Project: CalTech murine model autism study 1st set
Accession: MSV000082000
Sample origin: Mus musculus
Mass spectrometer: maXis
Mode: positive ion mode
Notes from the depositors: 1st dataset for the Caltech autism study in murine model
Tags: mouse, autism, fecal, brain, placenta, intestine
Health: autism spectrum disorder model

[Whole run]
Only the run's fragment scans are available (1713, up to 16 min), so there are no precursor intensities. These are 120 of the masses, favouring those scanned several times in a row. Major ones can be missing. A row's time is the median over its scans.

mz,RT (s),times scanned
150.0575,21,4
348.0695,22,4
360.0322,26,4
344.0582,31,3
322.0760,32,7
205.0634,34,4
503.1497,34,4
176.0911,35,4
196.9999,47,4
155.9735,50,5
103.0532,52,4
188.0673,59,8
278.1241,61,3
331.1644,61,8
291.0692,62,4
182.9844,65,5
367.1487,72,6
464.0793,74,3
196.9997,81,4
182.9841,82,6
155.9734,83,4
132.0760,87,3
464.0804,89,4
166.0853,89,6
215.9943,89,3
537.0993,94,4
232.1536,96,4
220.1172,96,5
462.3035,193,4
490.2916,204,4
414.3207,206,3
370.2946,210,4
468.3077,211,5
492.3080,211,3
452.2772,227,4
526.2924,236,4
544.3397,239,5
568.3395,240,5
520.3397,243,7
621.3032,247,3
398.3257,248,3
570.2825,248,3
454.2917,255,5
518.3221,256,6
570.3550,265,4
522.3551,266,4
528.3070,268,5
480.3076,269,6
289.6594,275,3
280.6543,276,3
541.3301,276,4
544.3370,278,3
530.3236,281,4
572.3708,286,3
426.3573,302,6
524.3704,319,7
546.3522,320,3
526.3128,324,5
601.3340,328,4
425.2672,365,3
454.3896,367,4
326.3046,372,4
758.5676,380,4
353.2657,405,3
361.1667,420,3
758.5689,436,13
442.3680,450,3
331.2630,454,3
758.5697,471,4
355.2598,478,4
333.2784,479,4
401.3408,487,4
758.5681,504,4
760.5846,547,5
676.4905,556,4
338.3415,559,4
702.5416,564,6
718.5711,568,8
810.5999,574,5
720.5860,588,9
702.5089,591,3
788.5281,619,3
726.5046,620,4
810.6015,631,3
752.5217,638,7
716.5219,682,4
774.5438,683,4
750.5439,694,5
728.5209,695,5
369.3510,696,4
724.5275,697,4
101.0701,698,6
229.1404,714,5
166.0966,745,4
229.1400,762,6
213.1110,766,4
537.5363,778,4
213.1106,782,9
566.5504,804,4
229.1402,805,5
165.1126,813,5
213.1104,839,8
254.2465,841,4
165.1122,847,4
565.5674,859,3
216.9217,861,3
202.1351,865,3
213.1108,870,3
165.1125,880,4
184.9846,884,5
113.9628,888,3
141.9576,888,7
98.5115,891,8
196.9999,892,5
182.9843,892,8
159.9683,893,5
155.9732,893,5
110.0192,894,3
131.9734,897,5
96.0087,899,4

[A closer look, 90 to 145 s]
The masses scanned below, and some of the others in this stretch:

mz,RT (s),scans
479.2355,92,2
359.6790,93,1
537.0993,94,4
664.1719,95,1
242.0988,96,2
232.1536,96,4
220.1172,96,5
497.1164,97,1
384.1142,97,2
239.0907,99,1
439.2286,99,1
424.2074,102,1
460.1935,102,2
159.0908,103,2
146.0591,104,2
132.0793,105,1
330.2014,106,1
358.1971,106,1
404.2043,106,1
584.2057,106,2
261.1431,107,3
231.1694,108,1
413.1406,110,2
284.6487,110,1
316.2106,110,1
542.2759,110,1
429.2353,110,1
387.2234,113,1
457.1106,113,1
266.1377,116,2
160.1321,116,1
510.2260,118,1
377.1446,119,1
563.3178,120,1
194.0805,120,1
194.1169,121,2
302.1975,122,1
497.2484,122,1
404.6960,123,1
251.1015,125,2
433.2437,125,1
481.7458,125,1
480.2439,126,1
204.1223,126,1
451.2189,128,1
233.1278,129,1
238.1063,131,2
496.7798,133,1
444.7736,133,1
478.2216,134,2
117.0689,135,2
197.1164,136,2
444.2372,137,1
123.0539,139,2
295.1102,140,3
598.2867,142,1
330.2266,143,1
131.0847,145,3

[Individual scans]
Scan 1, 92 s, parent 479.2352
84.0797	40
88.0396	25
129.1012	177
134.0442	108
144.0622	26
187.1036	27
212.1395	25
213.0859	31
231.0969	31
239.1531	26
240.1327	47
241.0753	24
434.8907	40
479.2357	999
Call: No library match. No confident formula. By mass alone: 88.0396 C3H6NO2+, 84.0797 C5H10N+.

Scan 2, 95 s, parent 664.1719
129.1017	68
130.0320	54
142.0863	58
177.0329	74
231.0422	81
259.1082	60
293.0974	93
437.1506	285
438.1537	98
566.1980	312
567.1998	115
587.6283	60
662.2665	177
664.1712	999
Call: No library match. No confident formula. By mass alone: 142.0863 C7H12NO2+, 129.1017 C6H13N2O+.

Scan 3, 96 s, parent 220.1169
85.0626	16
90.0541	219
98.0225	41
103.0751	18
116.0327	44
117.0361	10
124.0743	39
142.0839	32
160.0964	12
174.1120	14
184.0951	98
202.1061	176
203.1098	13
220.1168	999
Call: Putatively pantothenic acid (C9H17NO5, [M+H]+): CC(C)(CO)C(O)C(=O)NCCC(=O)O.
Peaks: 90.0541: C3H8NO2+ | 98.0225: C4H4NO2+ | 103.0751: C5H11O2+ | 116.0327: C4H6NO3+ | 124.0743: C7H10NO+ | 160.0964: C7H14NO3+ (loss of C2H4O2) | 174.1120: C8H16NO3+ (loss of CH2O2) | 184.0951: C9H14NO3+ (loss of 2 H2O) | 202.1061: C9H16NO4+ (loss of H2O) | 220.1168: precursor

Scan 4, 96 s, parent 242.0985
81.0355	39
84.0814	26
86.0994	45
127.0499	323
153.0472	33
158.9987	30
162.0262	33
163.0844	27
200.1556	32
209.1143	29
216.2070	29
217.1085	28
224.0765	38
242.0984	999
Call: Appears at about the same time as scan 3, and the two masses fit one molecule, C9H17NO5, as [M+H]+ there and [M+Na]+ here. The ion is then C9H17NNaO5+.

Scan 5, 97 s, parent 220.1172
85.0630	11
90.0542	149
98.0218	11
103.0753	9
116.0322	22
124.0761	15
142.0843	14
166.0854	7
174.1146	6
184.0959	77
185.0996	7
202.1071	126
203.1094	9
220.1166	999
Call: Putatively pantothenic acid (C9H17NO5, [M+H]+): CC(C)(CO)C(O)C(=O)NCCC(=O)O.
Peaks: 90.0542: C3H8NO2+ | 103.0753: C5H11O2+ | 166.0854: C9H12NO2+ (loss of 3 H2O) | 184.0959: C9H14NO3+ (loss of 2 H2O) | 202.1071: C9H16NO4+ (loss of H2O) | 220.1166: precursor

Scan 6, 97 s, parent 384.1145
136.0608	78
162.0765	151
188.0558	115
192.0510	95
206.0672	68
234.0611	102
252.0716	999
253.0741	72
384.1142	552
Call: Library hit: S-N6-succinyladenosine; C14H17N5O8; [M+H]+; C1(O)C(O)C(CO)OC1n1cnc2c(NC(CC(=O)O)C(=O)O)ncnc21.
Peaks: 136.0608: C5H6N5+ protonated adenine | 162.0765: C7H8N5+ | 188.0558: C8H6N5O+ | 192.0510: C7H6N5O2+ | 234.0611: C9H8N5O3+ | 252.0716: C9H10N5O4+ | 384.1142: precursor

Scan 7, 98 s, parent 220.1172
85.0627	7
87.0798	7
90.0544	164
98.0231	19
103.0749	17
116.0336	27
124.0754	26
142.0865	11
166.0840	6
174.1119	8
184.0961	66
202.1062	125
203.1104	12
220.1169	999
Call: Level 2: pantothenic acid | C9H17NO5 | [M+H]+ | CC(C)(CO)C(O)C(=O)NCCC(=O)O.
Peaks: 87.0798: C5H11O+ | 90.0544: C3H8NO2+ | 98.0231: C4H4NO2+ | 103.0749: C5H11O2+ | 116.0336: C4H6NO3+ | 124.0754: C7H10NO+ | 142.0865: C7H12NO2+ (loss of C2H6O3) | 174.1119: C8H16NO3+ (loss of CH2O2) | 184.0961: C9H14NO3+ (loss of 2 H2O) | 202.1062: C9H16NO4+ (loss of H2O) | 220.1169: precursor

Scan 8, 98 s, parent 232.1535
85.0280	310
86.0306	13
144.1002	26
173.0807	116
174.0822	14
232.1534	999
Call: CAR 4:0, C11H21NO4, [M+H]+ (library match). Belongs to acylcarnitine.
Peaks: 85.0280: C4H5O2+ | 173.0807: C8H13O4+ (loss of C3H9N) | 232.1534: precursor

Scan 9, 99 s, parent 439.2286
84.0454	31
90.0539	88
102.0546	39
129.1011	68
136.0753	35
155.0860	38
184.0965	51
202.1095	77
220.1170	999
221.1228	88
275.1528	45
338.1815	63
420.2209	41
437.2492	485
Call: Elutes with scan 3, and the two masses fit one molecule, C9H17NO5, as [M+H]+ there and [2M+H]+ here. Tentatively pantothenic acid, CC(C)(CO)C(O)C(=O)NCCC(=O)O (C9H17NO5, [2M+H]+). This ion alone may not settle the call. (p = 0.57).
Peaks: 90.0539: C3H8NO2+ | 129.1011: C6H13N2O+ | 184.0965: C9H14NO3+ | 220.1170: C9H18NO5+

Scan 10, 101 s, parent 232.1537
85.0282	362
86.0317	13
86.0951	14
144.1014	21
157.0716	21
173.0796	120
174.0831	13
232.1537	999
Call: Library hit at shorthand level: CAR 4:0 | C11H21NO4 | [M+H]+. Branching and the place of the chain on the backbone are not determined. Belongs to acylcarnitine.
Peaks: 85.0282: C4H5O2+ | 144.1014: C7H14NO2+ (loss of C4H8O2) | 173.0796: C8H13O4+ (loss of C3H9N) | 232.1537: precursor

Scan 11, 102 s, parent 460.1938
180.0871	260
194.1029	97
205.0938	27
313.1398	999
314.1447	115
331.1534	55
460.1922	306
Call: C20H25N7O6, seen as [M+H]+; assigned to 5-methyltetrahydrofolic acid, CN1c2c(nc(N)[nH]c2=O)NCC1CNc1ccc(C(=O)NC(CCC(=O)O)C(=O)O)cc1. (p = 0.94). Likely class: Pteridines and derivatives.
Possible structures for C20H25N7O6 [M+H]+ (probability): 5-methyltetrahydrofolic acid, CN1c2c(nc(N)[nH]c2=O)NCC1CNc1ccc(C(=O)NC(CCC(=O)O)C(=O)O)cc1 (0.94) | other (0.06)
Peaks: 180.0871: C7H10N5O+ | 194.1029: C8H12N5O+ | 313.1398: C15H17N6O2+ | 460.1922: precursor

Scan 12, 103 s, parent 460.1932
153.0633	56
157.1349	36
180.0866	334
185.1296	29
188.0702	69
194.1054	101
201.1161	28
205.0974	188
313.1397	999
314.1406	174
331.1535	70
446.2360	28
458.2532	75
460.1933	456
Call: [M+H]+ of C20H25N7O6: 5-methyltetrahydrofolic acid, CN1c2c(nc(N)[nH]c2=O)NCC1CNc1ccc(C(=O)NC(CCC(=O)O)C(=O)O)cc1, or an isomer much like it. (p = 0.94). Likely class: Pteridines and derivatives.
Possible structures for C20H25N7O6 [M+H]+ (probability): 5-methyltetrahydrofolic acid, CN1c2c(nc(N)[nH]c2=O)NCC1CNc1ccc(C(=O)NC(CCC(=O)O)C(=O)O)cc1 (0.46) | other (0.54)
Peaks: 188.0702: C11H10NO2+ | 313.1397: C15H17N6O2+ | 460.1933: precursor

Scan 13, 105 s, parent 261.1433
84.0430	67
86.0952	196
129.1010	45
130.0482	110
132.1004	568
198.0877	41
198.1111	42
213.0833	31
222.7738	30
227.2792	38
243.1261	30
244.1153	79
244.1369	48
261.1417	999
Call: Likely formula C11H20N2O5 ([M+H]+, ion C11H21N2O5+). (p = 0.91). Likely class: Carboxylic acids and derivatives.
Possible structures for C11H20N2O5 [M+H]+ (probability): gamma-Glutamylleucine, CC(C)CC(NC(=O)CCC(N)C(=O)O)C(=O)O (0.45) | gamma-Glu-Ile, CCC(C)C(NC(=O)CCC(N)C(=O)O)C(=O)O (0.24) | 2-[[(4S)-4-amino-4-carboxybutanoyl]amino]hexanoic acid, CCCCC(NC(=O)CCC(N)C(=O)O)C(=O)O (0.05) | other (0.26)
Peaks: 84.0430: C4H6NO+ | 86.0952: C5H12N+ | 129.1010: C6H13N2O+ | 132.1004: C6H14NO2+ | 198.1111: C10H16NO3+ (loss of CH5NO2) | 261.1417: precursor

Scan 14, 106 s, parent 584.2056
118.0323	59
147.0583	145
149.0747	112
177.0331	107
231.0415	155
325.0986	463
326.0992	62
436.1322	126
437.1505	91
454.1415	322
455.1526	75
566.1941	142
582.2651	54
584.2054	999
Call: Best ion formula, uncertain: C21H38N5O10S2+. (p = 0.52).
Peaks: 118.0323: C4H8NOS+ | 147.0583: C5H11N2OS+ | 454.1415: C15H28N5O7S2+ | 566.1941: C21H36N5O9S2+ (loss of H2O) | 584.2054: precursor

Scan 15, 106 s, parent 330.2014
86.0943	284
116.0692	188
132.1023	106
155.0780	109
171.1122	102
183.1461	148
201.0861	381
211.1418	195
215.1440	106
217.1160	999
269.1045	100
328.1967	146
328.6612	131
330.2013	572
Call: Best ion formula, uncertain: C15H28N3O5+.

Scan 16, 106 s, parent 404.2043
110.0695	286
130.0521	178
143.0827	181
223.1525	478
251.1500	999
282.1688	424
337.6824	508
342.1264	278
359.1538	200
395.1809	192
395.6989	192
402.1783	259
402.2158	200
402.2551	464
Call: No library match. No confident formula.

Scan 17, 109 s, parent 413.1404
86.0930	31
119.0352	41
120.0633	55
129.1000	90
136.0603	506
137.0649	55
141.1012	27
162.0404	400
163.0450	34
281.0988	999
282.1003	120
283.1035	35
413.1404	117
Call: [M+H]+ of C15H20N6O8: N6-Threonylcarbamoyladenosine, CC(O)C(NC(=O)Nc1ncnc2c1ncn2C1OC(CO)C(O)C1O)C(=O)O, or an isomer much like it. (p = 0.90). Likely class: Purine nucleosides.
Possible structures for C15H20N6O8 [M+H]+ (probability): N6-Threonylcarbamoyladenosine, CC(O)C(NC(=O)Nc1ncnc2c1ncn2C1OC(CO)C(O)C1O)C(=O)O (0.36) | other (0.64)
Peaks: 119.0352: C5H3N4+ | 162.0404: C6H4N5O+ | 281.0988: C10H13N6O4+ | 413.1404: precursor

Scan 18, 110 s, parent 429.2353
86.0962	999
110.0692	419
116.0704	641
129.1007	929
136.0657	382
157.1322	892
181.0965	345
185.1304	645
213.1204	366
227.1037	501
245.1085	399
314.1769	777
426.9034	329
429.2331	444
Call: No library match. No confident formula. By mass alone: 116.0704 C5H10NO2+, 86.0962 C5H12N+.

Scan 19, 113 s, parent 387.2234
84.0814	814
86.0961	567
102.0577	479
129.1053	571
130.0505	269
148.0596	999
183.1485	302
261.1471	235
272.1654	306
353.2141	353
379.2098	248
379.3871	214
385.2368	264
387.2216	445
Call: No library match. No confident formula. By mass alone: 86.0961 C5H12N+.

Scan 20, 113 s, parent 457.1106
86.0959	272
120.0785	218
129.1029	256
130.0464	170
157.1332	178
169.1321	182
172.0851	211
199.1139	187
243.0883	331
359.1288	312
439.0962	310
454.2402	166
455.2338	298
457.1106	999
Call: Tentatively flavin mononucleotide, Cc1cc2nc3c(O)nc(=O)nc-3n(CC(O)C(O)C(O)COP(=O)(O)O)c2cc1C (C17H21N4O9P, [M+H]+).

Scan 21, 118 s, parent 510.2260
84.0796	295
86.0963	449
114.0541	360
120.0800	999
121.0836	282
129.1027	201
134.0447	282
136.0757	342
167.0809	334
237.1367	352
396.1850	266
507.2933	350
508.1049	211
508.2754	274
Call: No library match. No confident formula. By mass alone: 136.0757 C8H10NO+, 120.0800 C8H10N+, 114.0541 C5H8NO2+, 86.0963 C5H12N+, 84.0796 C5H10N+.

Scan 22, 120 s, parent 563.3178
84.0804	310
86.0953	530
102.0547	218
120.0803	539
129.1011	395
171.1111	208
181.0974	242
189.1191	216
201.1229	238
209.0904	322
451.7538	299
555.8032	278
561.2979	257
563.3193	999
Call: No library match. No confident formula. By mass alone: 120.0803 C8H10N+, 102.0547 C4H8NO2+, 86.0953 C5H12N+, 84.0804 C5H10N+.

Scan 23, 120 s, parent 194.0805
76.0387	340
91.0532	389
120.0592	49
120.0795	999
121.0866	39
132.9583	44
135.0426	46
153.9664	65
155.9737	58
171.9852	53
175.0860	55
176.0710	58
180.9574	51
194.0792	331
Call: Likely formula C10H11NO3 ([M+H]+, ion C10H12NO3+). (p = 0.92).
Possible structures for C10H11NO3 [M+H]+ (probability): Phenylacetylglycine, O=C(O)CNC(=O)Cc1ccccc1 (0.33) | N-Formyl-phenylalanine, O=CNC(Cc1ccccc1)C(=O)O (0.06) | other (0.61)
Peaks: 76.0387: C2H6NO2+ | 91.0532: C7H7+ | 120.0795: C8H10N+ (loss of C2H2O3) | 135.0426: C8H7O2+ (loss of C2H5NO) | 194.0792: precursor

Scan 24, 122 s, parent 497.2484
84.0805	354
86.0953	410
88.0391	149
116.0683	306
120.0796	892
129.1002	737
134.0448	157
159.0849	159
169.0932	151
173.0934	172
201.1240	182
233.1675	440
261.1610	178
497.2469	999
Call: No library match. No confident formula. By mass alone: 120.0796 C8H10N+, 88.0391 C3H6NO2+, 86.0953 C5H12N+, 84.0805 C5H10N+.

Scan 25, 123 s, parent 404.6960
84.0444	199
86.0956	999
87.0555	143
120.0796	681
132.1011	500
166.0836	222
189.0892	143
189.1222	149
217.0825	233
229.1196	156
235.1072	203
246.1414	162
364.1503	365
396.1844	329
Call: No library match. No confident formula. By mass alone: 120.0796 C8H10N+, 87.0555 C3H7N2O+, 86.0956 C5H12N+, 84.0444 C4H6NO+.

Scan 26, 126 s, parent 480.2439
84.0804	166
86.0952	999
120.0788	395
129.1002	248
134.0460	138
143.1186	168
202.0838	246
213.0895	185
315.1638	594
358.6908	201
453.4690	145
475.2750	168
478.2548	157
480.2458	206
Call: Best ion formula, uncertain: C22H34N5O7+. (p = 0.55).
Peaks: 84.0804: C5H10N+ | 86.0952: C5H12N+ | 134.0460: C5H4N5+ | 202.0838: C10H10N4O+• | 213.0895: C14H13O2+ | 315.1638: C13H23N4O5+ | 480.2458: precursor

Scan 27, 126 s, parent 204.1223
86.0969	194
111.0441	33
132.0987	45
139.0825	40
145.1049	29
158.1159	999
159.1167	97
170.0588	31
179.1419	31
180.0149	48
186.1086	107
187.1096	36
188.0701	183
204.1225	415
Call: Ion formula C9H18NO4+; adduct and structure open. (p = 0.98). Likely class: Carboxylic acids and derivatives. A better scan would help confirm this.
Peaks: 86.0969: C5H12N+ | 158.1159: C8H16NO2+ (loss of CH2O2) | 204.1225: precursor

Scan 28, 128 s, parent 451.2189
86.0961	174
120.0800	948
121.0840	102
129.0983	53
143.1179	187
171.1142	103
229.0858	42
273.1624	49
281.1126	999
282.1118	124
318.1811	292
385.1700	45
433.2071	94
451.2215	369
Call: Likely formula C21H30N4O7 ([M+H]+, ion C21H31N4O7+). (p = 0.94). Likely class: Polypeptides.
Peaks: 86.0961: C5H12N+ | 120.0800: C8H10N+ | 143.1179: C7H15N2O+ | 229.0858: C14H13O3+ | 281.1126: C13H17N2O5+ | 385.1700: C16H25N4O7+ (loss of C5H6) | 433.2071: C21H29N4O6+ (loss of H2O) | 451.2215: precursor

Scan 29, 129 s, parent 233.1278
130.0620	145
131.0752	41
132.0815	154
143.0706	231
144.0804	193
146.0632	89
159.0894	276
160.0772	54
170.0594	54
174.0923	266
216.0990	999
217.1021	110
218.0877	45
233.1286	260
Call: Ion formula C13H17N2O2+; adduct and structure open. A better scan would help confirm this.

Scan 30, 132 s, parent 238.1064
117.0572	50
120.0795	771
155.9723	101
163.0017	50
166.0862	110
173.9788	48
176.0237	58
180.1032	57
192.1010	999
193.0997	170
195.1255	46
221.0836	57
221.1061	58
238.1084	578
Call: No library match. Tentative formulas, best first: C12H16NO4+ 0.92. If right, neutral C12H15NO4, [M+H]+. Assuming C12H16NO4+: fragments: 192.1010 C11H14NO2+, 166.0862 C9H12NO2+, 120.0795 C8H10N+. Mass differences fit CH2O2 to 192.1010.

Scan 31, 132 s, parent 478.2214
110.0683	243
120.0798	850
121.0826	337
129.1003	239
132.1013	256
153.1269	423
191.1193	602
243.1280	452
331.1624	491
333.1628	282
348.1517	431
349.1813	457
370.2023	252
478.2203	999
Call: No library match. No confident formula. By mass alone: 153.1269 C10H17O+, 120.0798 C8H10N+.

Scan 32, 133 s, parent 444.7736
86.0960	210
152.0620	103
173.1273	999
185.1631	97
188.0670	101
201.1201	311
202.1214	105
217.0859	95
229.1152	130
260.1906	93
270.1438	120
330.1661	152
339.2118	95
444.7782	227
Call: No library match. No confident formula. By mass alone: 86.0960 C5H12N+.

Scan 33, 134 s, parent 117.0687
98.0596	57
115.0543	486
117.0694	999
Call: Ion formula C9H9+; adduct and structure open. A better scan would help confirm this.

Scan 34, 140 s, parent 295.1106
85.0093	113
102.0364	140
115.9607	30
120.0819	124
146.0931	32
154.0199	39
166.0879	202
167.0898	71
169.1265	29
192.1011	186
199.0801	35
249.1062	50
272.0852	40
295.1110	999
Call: Ion formula C14H19N2O3S+; adduct and structure open. A better scan would help confirm this.

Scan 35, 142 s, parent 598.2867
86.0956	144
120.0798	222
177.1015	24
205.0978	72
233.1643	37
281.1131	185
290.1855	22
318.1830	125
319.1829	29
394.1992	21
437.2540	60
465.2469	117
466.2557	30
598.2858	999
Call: Likely formula C30H39N5O8 ([M+H]+, ion C30H40N5O8+). (p = 0.94). Likely class: Polypeptides.
Possible structures for C30H39N5O8 [M+H]+ (probability): CC(C)CC(NC(=O)CNC(=O)C(N)Cc1ccccc1)C(=O)NC(Cc1ccccc1)C(=O)NC(CC(=O)O)C(=O)O (in silico) (0.17) | other (0.83)
Peaks: 86.0956: C5H12N+ | 120.0798: C8H10N+ | 177.1015: C10H13N2O+ | 233.1643: C14H21N2O+ | 281.1131: C13H17N2O5+ | 290.1855: C16H24N3O2+ | 318.1830: C22H24NO+ | 394.1992: C24H28NO4+ | 598.2858: precursor

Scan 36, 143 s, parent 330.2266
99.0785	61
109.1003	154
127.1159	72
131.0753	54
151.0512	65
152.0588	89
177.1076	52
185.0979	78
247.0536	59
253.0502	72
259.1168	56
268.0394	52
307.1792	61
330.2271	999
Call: Best ion formula, uncertain: C17H32NO5+.

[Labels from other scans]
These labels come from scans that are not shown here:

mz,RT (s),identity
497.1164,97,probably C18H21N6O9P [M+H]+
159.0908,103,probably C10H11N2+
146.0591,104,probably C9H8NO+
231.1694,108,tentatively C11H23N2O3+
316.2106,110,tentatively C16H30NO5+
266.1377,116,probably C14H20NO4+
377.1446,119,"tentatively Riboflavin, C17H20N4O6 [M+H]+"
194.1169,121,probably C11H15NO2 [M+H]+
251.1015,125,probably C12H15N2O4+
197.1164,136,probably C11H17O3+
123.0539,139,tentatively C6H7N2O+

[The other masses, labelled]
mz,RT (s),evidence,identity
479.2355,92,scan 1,unassigned
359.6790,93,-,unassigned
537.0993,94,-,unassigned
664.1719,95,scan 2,unassigned
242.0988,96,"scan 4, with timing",probably [M+Na]+ of the molecule that gives 220.1172 (putatively pantothenic acid)
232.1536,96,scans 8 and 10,"putatively CAR 4:0, C11H21NO4 [M+H]+"
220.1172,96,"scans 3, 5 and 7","putatively pantothenic acid, C9H17NO5 [M+H]+"
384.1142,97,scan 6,"putatively S-N6-succinyladenosine, C14H17N5O8 [M+H]+"
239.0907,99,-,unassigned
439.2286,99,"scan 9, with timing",probably [2M+H]+ of the molecule that gives 220.1172 (putatively pantothenic acid)
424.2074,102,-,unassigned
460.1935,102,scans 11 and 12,"5-methyltetrahydrofolic acid, C20H25N7O6 [M+H]+"
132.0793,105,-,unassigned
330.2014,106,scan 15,tentatively C15H28N3O5+
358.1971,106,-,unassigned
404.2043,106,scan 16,unassigned
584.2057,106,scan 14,tentatively C21H38N5O10S2+
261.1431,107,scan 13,probably C11H20N2O5 [M+H]+
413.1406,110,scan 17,"N6-Threonylcarbamoyladenosine or an isomer, C15H20N6O8 [M+H]+"
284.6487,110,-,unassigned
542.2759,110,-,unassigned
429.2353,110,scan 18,unassigned
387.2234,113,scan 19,unassigned
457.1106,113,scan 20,"tentatively flavin mononucleotide, C17H21N4O9P [M+H]+"
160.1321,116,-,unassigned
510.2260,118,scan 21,unassigned
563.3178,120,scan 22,unassigned
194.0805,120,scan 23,probably C10H11NO3 [M+H]+
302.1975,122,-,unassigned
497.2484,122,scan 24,unassigned
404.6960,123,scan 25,unassigned
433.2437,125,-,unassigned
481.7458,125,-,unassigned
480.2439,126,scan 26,tentatively C22H34N5O7+
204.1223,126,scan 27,probably C9H18NO4+
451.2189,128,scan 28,probably C21H30N4O7 [M+H]+
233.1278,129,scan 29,probably C13H17N2O2+
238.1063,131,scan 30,unassigned
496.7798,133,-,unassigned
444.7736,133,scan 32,unassigned
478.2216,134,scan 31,unassigned
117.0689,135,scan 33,probably C9H9+
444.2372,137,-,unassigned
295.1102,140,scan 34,probably C14H19N2O3S+
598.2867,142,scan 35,probably C30H39N5O8 [M+H]+
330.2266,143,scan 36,tentatively C17H32NO5+
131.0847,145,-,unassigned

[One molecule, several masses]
- At 96 s, 3 masses probably come from one molecule, putatively pantothenic acid (C9H17NO5): 220.1172 [M+H]+, 242.0988 [M+Na]+ and 439.2286 [2M+H]+.